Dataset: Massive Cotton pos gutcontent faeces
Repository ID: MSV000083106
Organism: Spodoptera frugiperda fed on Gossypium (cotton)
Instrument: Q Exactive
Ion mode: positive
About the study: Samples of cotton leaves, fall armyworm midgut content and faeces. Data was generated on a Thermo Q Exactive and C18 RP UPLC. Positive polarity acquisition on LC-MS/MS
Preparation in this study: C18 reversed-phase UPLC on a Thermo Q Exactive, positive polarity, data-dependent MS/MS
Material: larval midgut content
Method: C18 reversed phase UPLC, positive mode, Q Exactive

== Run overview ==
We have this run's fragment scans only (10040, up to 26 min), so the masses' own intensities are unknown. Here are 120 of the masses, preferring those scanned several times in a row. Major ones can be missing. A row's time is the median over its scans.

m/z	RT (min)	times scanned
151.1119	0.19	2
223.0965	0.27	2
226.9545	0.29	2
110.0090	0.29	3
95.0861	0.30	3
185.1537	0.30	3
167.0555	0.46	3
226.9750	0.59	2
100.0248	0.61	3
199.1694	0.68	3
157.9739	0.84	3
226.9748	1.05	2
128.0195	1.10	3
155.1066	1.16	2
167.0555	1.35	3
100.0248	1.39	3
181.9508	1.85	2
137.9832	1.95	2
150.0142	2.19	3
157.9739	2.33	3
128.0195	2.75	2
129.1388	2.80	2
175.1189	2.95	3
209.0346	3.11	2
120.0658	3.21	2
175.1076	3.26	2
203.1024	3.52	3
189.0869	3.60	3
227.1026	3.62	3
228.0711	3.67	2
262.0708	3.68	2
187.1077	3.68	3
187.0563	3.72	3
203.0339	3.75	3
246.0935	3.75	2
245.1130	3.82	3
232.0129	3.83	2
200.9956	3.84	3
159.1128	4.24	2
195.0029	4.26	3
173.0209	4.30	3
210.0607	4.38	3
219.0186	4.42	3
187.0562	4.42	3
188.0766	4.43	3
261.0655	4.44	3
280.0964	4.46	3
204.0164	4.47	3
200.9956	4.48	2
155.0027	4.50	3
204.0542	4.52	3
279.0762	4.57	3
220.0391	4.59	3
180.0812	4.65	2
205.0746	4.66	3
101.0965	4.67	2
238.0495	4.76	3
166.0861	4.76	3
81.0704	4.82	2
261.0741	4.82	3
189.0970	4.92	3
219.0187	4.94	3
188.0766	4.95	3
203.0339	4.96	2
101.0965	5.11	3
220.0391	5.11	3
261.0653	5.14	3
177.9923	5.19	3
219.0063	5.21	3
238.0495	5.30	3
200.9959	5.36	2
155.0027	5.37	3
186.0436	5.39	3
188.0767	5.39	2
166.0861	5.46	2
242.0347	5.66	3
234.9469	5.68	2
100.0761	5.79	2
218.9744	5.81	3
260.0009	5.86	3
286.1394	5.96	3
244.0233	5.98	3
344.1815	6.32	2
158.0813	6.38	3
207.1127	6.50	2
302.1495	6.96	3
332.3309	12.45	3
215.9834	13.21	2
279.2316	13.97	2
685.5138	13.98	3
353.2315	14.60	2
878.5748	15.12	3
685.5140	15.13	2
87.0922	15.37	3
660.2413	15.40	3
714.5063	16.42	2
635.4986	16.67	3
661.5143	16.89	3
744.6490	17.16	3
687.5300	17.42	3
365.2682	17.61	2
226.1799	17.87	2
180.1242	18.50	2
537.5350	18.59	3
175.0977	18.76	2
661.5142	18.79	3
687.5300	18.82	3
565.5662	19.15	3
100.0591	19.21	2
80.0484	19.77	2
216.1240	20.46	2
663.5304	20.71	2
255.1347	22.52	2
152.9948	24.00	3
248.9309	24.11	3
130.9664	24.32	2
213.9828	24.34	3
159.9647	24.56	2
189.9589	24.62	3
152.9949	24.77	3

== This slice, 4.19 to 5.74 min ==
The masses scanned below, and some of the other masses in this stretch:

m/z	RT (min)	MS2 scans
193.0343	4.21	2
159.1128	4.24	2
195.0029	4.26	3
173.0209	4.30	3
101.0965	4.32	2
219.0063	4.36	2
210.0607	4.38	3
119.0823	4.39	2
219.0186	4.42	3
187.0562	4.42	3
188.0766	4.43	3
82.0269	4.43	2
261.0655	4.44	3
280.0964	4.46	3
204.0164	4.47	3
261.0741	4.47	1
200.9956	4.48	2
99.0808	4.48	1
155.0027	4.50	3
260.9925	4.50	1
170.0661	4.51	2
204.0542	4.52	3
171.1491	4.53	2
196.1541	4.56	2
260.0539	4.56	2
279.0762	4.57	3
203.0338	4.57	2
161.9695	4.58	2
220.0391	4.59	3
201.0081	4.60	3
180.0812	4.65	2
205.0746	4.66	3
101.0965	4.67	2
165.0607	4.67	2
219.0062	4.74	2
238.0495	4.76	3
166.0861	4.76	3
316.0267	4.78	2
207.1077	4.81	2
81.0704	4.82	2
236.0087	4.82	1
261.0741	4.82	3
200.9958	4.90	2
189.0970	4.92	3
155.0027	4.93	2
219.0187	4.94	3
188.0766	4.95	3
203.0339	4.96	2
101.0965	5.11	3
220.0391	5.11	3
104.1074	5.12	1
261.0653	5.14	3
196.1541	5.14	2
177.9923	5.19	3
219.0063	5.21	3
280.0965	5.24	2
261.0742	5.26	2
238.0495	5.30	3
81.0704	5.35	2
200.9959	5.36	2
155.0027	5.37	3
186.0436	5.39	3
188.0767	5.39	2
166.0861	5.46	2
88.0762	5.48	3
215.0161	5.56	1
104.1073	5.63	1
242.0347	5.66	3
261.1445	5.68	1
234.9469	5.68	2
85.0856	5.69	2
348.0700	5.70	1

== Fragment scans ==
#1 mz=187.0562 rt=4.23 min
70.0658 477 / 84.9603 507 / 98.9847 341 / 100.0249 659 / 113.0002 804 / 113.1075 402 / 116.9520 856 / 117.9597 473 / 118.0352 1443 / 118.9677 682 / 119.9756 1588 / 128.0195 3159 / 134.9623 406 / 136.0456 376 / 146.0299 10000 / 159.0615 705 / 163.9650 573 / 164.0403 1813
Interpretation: Likely magnesium adduct ion: MgC5H11N2O4+. This scan alone may not settle the call.

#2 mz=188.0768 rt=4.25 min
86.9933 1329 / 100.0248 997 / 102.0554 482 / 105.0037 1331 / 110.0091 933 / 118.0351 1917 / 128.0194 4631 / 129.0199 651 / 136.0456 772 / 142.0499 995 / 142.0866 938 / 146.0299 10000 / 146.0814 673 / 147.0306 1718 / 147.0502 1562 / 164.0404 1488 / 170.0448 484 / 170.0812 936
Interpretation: Losses from the precursor: C3H6 to 146.0299. No formula scored well. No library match.

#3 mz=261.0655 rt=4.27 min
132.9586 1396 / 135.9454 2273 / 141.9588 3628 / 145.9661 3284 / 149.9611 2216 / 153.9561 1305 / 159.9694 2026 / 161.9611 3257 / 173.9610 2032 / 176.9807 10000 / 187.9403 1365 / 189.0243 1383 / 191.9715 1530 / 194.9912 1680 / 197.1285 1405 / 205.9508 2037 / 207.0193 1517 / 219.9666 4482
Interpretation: Likely iron adduct ion: FeC10H18N2ONa+.

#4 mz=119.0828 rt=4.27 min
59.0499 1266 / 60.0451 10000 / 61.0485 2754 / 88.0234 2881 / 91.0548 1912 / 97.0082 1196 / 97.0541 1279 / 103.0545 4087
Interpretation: The ion at 60.0451 would be the monomer if this is a proton-bound dimer. Low-mass fragments fit 60.0451 C2H6NO+, 59.0499 C3H7O+. No formula scored well. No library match.

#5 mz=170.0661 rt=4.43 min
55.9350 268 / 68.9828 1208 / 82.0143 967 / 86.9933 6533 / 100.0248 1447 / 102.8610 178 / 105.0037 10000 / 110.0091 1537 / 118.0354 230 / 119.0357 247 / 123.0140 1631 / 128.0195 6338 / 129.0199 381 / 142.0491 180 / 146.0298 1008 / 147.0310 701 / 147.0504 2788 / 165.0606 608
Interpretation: Likely magnesium adduct ion: MgC6H12NO3+.

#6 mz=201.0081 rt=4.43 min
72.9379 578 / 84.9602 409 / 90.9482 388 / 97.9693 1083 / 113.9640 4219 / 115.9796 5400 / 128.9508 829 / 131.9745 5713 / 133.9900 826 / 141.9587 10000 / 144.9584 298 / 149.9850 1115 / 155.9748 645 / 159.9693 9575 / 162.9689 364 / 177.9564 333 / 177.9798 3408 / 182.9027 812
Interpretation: Likely inorganic or metal-containing ion.

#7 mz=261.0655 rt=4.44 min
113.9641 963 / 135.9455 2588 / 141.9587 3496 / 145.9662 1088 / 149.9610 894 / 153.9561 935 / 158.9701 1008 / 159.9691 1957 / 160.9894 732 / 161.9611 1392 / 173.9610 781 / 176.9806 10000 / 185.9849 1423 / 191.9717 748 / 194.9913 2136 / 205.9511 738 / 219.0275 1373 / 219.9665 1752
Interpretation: Likely iron adduct ion: FeC10H18N2ONa+.

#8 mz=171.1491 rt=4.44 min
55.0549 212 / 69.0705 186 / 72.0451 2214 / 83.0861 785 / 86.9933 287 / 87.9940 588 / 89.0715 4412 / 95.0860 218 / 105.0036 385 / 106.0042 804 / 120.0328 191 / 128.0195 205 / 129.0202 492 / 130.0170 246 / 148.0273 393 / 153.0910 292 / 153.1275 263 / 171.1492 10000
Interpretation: C9H19N2O+; most likely C9H18N2O as [M+H]+. No structure assigned.
Fragment ions: m/z 171.1492 C9H19N2O+ (precursor); m/z 95.0860 C7H11+ (C2H8N2O lost); m/z 89.0715 C3H9N2O+ (C6H10 lost); m/z 83.0861 C6H11+ (C3H8N2O lost); m/z 72.0451 C3H6NO+ (C6H13N lost); m/z 69.0705 C5H9+; m/z 55.0549 C4H7+
Chance of each structure for C9H18N2O [M+H]+: 3-Cyclohexyl-1,1-dimethylurea, CN(C)C(=O)NC1CCCCC1: 0.35; not listed: 0.65

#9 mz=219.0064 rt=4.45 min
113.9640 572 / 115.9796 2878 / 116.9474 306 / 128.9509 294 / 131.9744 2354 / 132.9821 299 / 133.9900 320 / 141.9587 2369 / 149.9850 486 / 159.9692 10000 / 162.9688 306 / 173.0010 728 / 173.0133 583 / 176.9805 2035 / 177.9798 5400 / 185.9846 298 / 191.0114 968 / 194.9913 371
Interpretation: Likely inorganic or metal-containing ion.

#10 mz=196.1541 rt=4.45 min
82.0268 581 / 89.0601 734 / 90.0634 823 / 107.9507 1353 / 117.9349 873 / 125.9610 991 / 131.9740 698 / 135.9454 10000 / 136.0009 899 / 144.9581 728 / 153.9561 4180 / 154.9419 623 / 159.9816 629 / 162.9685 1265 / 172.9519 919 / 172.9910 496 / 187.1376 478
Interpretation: Likely inorganic or metal-containing ion.

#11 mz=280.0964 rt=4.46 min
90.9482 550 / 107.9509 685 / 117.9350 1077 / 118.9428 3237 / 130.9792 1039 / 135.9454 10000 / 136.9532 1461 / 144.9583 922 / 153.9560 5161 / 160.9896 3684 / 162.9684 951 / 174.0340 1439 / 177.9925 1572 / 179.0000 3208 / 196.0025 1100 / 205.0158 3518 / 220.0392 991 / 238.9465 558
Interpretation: Likely iron adduct ion: FeC10H24O5+.

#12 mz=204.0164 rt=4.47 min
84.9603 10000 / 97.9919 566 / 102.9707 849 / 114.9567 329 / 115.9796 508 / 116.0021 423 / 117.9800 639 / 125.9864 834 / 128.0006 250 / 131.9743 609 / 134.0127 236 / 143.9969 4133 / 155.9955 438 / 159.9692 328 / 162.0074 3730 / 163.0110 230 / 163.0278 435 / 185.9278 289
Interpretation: Likely inorganic or metal-containing ion.

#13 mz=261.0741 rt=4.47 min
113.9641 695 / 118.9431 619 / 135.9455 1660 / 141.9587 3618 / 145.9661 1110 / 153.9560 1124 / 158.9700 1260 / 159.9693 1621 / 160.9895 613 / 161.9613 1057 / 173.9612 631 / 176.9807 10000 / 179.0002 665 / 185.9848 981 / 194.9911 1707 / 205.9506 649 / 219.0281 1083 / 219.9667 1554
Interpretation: Likely iron adduct ion: FeC6H20N3O3Na+.

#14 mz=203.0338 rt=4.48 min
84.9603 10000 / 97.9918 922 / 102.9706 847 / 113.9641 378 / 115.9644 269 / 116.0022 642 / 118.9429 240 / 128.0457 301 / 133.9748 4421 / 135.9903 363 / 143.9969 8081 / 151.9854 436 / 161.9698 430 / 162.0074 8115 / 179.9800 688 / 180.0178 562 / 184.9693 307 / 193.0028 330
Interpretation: Likely calcium adduct ion: CaC5H11N2O4+.

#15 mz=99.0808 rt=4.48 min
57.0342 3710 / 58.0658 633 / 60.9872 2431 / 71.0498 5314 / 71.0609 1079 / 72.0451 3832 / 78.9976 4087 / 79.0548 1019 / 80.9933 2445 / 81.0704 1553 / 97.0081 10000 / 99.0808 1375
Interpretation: The ion is C6H11O+. This ion alone may not settle the call.

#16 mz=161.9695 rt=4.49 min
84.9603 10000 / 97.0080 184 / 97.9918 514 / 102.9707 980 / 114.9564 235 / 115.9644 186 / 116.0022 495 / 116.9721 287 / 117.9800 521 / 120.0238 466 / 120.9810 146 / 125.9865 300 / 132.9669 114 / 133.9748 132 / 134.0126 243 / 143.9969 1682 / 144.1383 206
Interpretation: Likely inorganic or metal-containing ion.

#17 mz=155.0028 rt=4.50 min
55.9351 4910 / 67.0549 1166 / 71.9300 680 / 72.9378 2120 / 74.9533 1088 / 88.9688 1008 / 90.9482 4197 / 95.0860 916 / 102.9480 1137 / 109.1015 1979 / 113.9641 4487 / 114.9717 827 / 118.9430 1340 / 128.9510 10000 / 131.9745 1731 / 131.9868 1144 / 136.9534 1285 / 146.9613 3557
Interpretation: Likely inorganic or metal-containing ion.

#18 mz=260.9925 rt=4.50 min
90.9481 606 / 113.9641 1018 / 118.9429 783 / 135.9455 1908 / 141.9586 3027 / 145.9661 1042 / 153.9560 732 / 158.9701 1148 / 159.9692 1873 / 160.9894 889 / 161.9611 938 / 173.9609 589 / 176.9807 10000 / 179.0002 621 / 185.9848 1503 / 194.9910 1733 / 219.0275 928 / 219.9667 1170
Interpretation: Likely inorganic or metal-containing ion.

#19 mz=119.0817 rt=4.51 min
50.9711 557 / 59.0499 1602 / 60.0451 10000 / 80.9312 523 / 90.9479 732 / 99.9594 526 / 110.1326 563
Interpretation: Best ion formula, uncertain: C4H11N2O2+.
Fragment ions: m/z 60.0451 C2H6NO+ (C2H5NO lost); m/z 59.0499 C3H7O+ (CH4N2O lost)

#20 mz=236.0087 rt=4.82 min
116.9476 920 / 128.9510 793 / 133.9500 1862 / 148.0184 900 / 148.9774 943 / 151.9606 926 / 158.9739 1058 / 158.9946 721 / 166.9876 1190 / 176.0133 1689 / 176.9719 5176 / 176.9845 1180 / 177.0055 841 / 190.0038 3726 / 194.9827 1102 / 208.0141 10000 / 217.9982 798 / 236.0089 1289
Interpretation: Likely inorganic or metal-containing ion.

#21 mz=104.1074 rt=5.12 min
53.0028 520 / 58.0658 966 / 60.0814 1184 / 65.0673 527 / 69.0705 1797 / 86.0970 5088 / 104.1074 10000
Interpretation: The ion is C5H14NO+.
Fragment ions: m/z 104.1074 C5H14NO+ (precursor); m/z 86.0970 C5H12N+ (H2O lost); m/z 69.0705 C5H9+ (H2O + NH3 lost); m/z 60.0814 C3H10N+ (C2H4O lost); m/z 58.0658 C3H8N+ (C2H6O lost)

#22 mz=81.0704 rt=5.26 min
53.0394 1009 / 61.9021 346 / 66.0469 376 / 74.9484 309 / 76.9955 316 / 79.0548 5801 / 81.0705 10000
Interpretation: Losses from the precursor: C2H4 to 53.0394. Low-mass fragments fit 79.0548 C6H7+, 53.0394 C4H5+. No formula scored well. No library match.

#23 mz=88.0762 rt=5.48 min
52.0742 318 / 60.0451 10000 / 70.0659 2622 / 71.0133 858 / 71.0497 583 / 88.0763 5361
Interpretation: Losses from the precursor: H2O to 70.0659, C2H4 to 60.0451. Low-mass fragments fit 71.0497 C4H7O+, 70.0659 C4H8N+, 60.0451 C2H6NO+. No formula scored well. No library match.

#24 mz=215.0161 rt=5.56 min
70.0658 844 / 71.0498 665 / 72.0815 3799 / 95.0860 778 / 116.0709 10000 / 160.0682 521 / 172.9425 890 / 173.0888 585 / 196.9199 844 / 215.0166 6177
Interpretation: Best ion formula, uncertain: C6H8NaO7+. Much of the strong signal is not assigned to this ion.

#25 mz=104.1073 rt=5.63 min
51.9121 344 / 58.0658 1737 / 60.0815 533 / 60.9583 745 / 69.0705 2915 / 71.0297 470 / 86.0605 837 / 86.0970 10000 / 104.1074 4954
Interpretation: The ion is C5H14NO+.
Fragment ions: m/z 104.1074 C5H14NO+ (precursor); m/z 86.0970 C5H12N+ (H2O lost); m/z 69.0705 C5H9+ (H2O + NH3 lost); m/z 60.0815 C3H10N+ (C2H4O lost); m/z 58.0658 C3H8N+ (C2H6O lost)

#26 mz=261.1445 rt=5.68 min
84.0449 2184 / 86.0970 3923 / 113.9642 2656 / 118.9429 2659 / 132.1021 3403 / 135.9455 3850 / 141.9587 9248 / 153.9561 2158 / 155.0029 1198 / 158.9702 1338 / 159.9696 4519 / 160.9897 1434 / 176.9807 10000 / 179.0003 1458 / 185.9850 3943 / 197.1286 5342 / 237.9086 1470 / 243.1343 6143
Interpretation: Best ion formula, uncertain: C11H21N2O5+. Much of the strong signal is not assigned to this ion.

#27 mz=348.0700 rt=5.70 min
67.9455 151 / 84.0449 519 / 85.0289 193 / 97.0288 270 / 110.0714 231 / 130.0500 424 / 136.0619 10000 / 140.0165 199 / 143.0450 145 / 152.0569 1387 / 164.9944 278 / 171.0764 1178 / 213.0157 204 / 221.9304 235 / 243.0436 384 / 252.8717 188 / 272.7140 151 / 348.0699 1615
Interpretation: Likely 3'-AMP, Nc1ncnc2c1ncn2C1OC(CO)C(OP(=O)(O)O)C1O or a close isomer (C10H14N5O7P, [M+H]+).
Fragment ions: m/z 348.0699 C10H15N5O7P+ (precursor); m/z 171.0764 C7H11N2O3+; m/z 152.0569 C5H6N5O+; m/z 136.0619 C5H6N5+; m/z 130.0500 C5H8NO3+; m/z 84.0449 C4H6NO+
Chance of each structure for C10H14N5O7P [M+H]+: 3'-AMP, Nc1ncnc2c1ncn2C1OC(CO)C(OP(=O)(O)O)C1O: 0.42; 2'-Adenylic acid, Nc1ncnc2c1ncn2C1OC(CO)C(O)C1OP(=O)(O)O: 0.14; adenosine 5'-monophosphate, Nc1ncnc2c1ncn2C1OC(COP(=O)(O)O)C(O)C1O: 0.05; not listed: 0.39

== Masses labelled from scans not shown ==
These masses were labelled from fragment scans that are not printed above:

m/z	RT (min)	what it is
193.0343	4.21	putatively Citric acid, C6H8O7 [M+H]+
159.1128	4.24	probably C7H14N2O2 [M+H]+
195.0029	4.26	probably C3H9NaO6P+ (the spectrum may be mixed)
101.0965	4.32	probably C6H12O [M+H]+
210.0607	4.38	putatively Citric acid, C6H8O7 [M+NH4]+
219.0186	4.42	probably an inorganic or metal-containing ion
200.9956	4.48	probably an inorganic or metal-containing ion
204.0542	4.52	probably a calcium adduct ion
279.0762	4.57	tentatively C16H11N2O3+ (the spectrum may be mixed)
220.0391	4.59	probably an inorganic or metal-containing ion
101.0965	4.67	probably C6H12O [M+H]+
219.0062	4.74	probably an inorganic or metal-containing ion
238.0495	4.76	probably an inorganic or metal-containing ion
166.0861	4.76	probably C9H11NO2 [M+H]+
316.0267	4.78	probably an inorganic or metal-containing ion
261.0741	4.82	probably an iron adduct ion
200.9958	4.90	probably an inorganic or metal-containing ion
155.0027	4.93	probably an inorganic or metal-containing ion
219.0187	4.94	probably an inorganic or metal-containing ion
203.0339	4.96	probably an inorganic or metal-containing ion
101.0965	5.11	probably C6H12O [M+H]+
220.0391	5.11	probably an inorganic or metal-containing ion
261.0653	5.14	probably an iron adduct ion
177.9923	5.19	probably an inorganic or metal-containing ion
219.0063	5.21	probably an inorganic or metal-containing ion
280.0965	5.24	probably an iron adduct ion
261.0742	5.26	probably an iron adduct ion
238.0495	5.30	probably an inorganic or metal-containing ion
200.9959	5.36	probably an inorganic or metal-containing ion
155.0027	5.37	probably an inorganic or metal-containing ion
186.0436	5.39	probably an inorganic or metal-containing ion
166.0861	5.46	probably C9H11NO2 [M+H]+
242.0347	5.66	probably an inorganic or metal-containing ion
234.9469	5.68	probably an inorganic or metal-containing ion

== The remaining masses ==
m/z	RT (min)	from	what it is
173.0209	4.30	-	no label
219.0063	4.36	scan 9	probably an inorganic or metal-containing ion
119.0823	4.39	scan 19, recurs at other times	tentatively C4H11N2O2+ (perhaps background, or a peak's tail)
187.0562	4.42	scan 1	probably a magnesium adduct ion
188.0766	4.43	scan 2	no label
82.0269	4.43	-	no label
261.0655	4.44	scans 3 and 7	probably an iron adduct ion
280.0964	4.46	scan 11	probably an iron adduct ion
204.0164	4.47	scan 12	probably an inorganic or metal-containing ion
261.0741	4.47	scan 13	probably an iron adduct ion
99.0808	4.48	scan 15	probably C6H11O+
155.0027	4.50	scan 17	probably an inorganic or metal-containing ion
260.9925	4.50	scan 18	probably an inorganic or metal-containing ion
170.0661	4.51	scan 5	probably a magnesium adduct ion
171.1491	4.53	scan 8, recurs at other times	probably C9H18N2O [M+H]+ (perhaps background, or a peak's tail)
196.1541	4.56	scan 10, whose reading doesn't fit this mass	no label
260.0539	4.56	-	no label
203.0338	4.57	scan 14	probably a calcium adduct ion
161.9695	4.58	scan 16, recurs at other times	probably an inorganic or metal-containing ion (perhaps background, or a peak's tail)
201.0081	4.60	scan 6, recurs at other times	probably an inorganic or metal-containing ion (perhaps background, or a peak's tail)
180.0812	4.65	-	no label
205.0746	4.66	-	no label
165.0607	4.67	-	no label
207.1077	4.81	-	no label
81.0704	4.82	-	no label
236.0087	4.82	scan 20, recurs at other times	probably an inorganic or metal-containing ion (perhaps background, or a peak's tail)
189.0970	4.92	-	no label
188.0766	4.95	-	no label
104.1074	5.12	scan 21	C5H14NO+
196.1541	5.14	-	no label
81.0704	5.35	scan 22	no label
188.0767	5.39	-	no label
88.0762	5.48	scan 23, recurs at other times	no label (perhaps background, or a peak's tail)
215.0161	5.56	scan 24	tentatively C6H8NaO7+ (the spectrum may be mixed)
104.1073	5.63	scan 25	C5H14NO+
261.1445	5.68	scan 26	tentatively C11H21N2O5+ (the spectrum may be mixed)
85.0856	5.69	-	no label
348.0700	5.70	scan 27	likely 3'-AMP or an isomer, C10H14N5O7P [M+H]+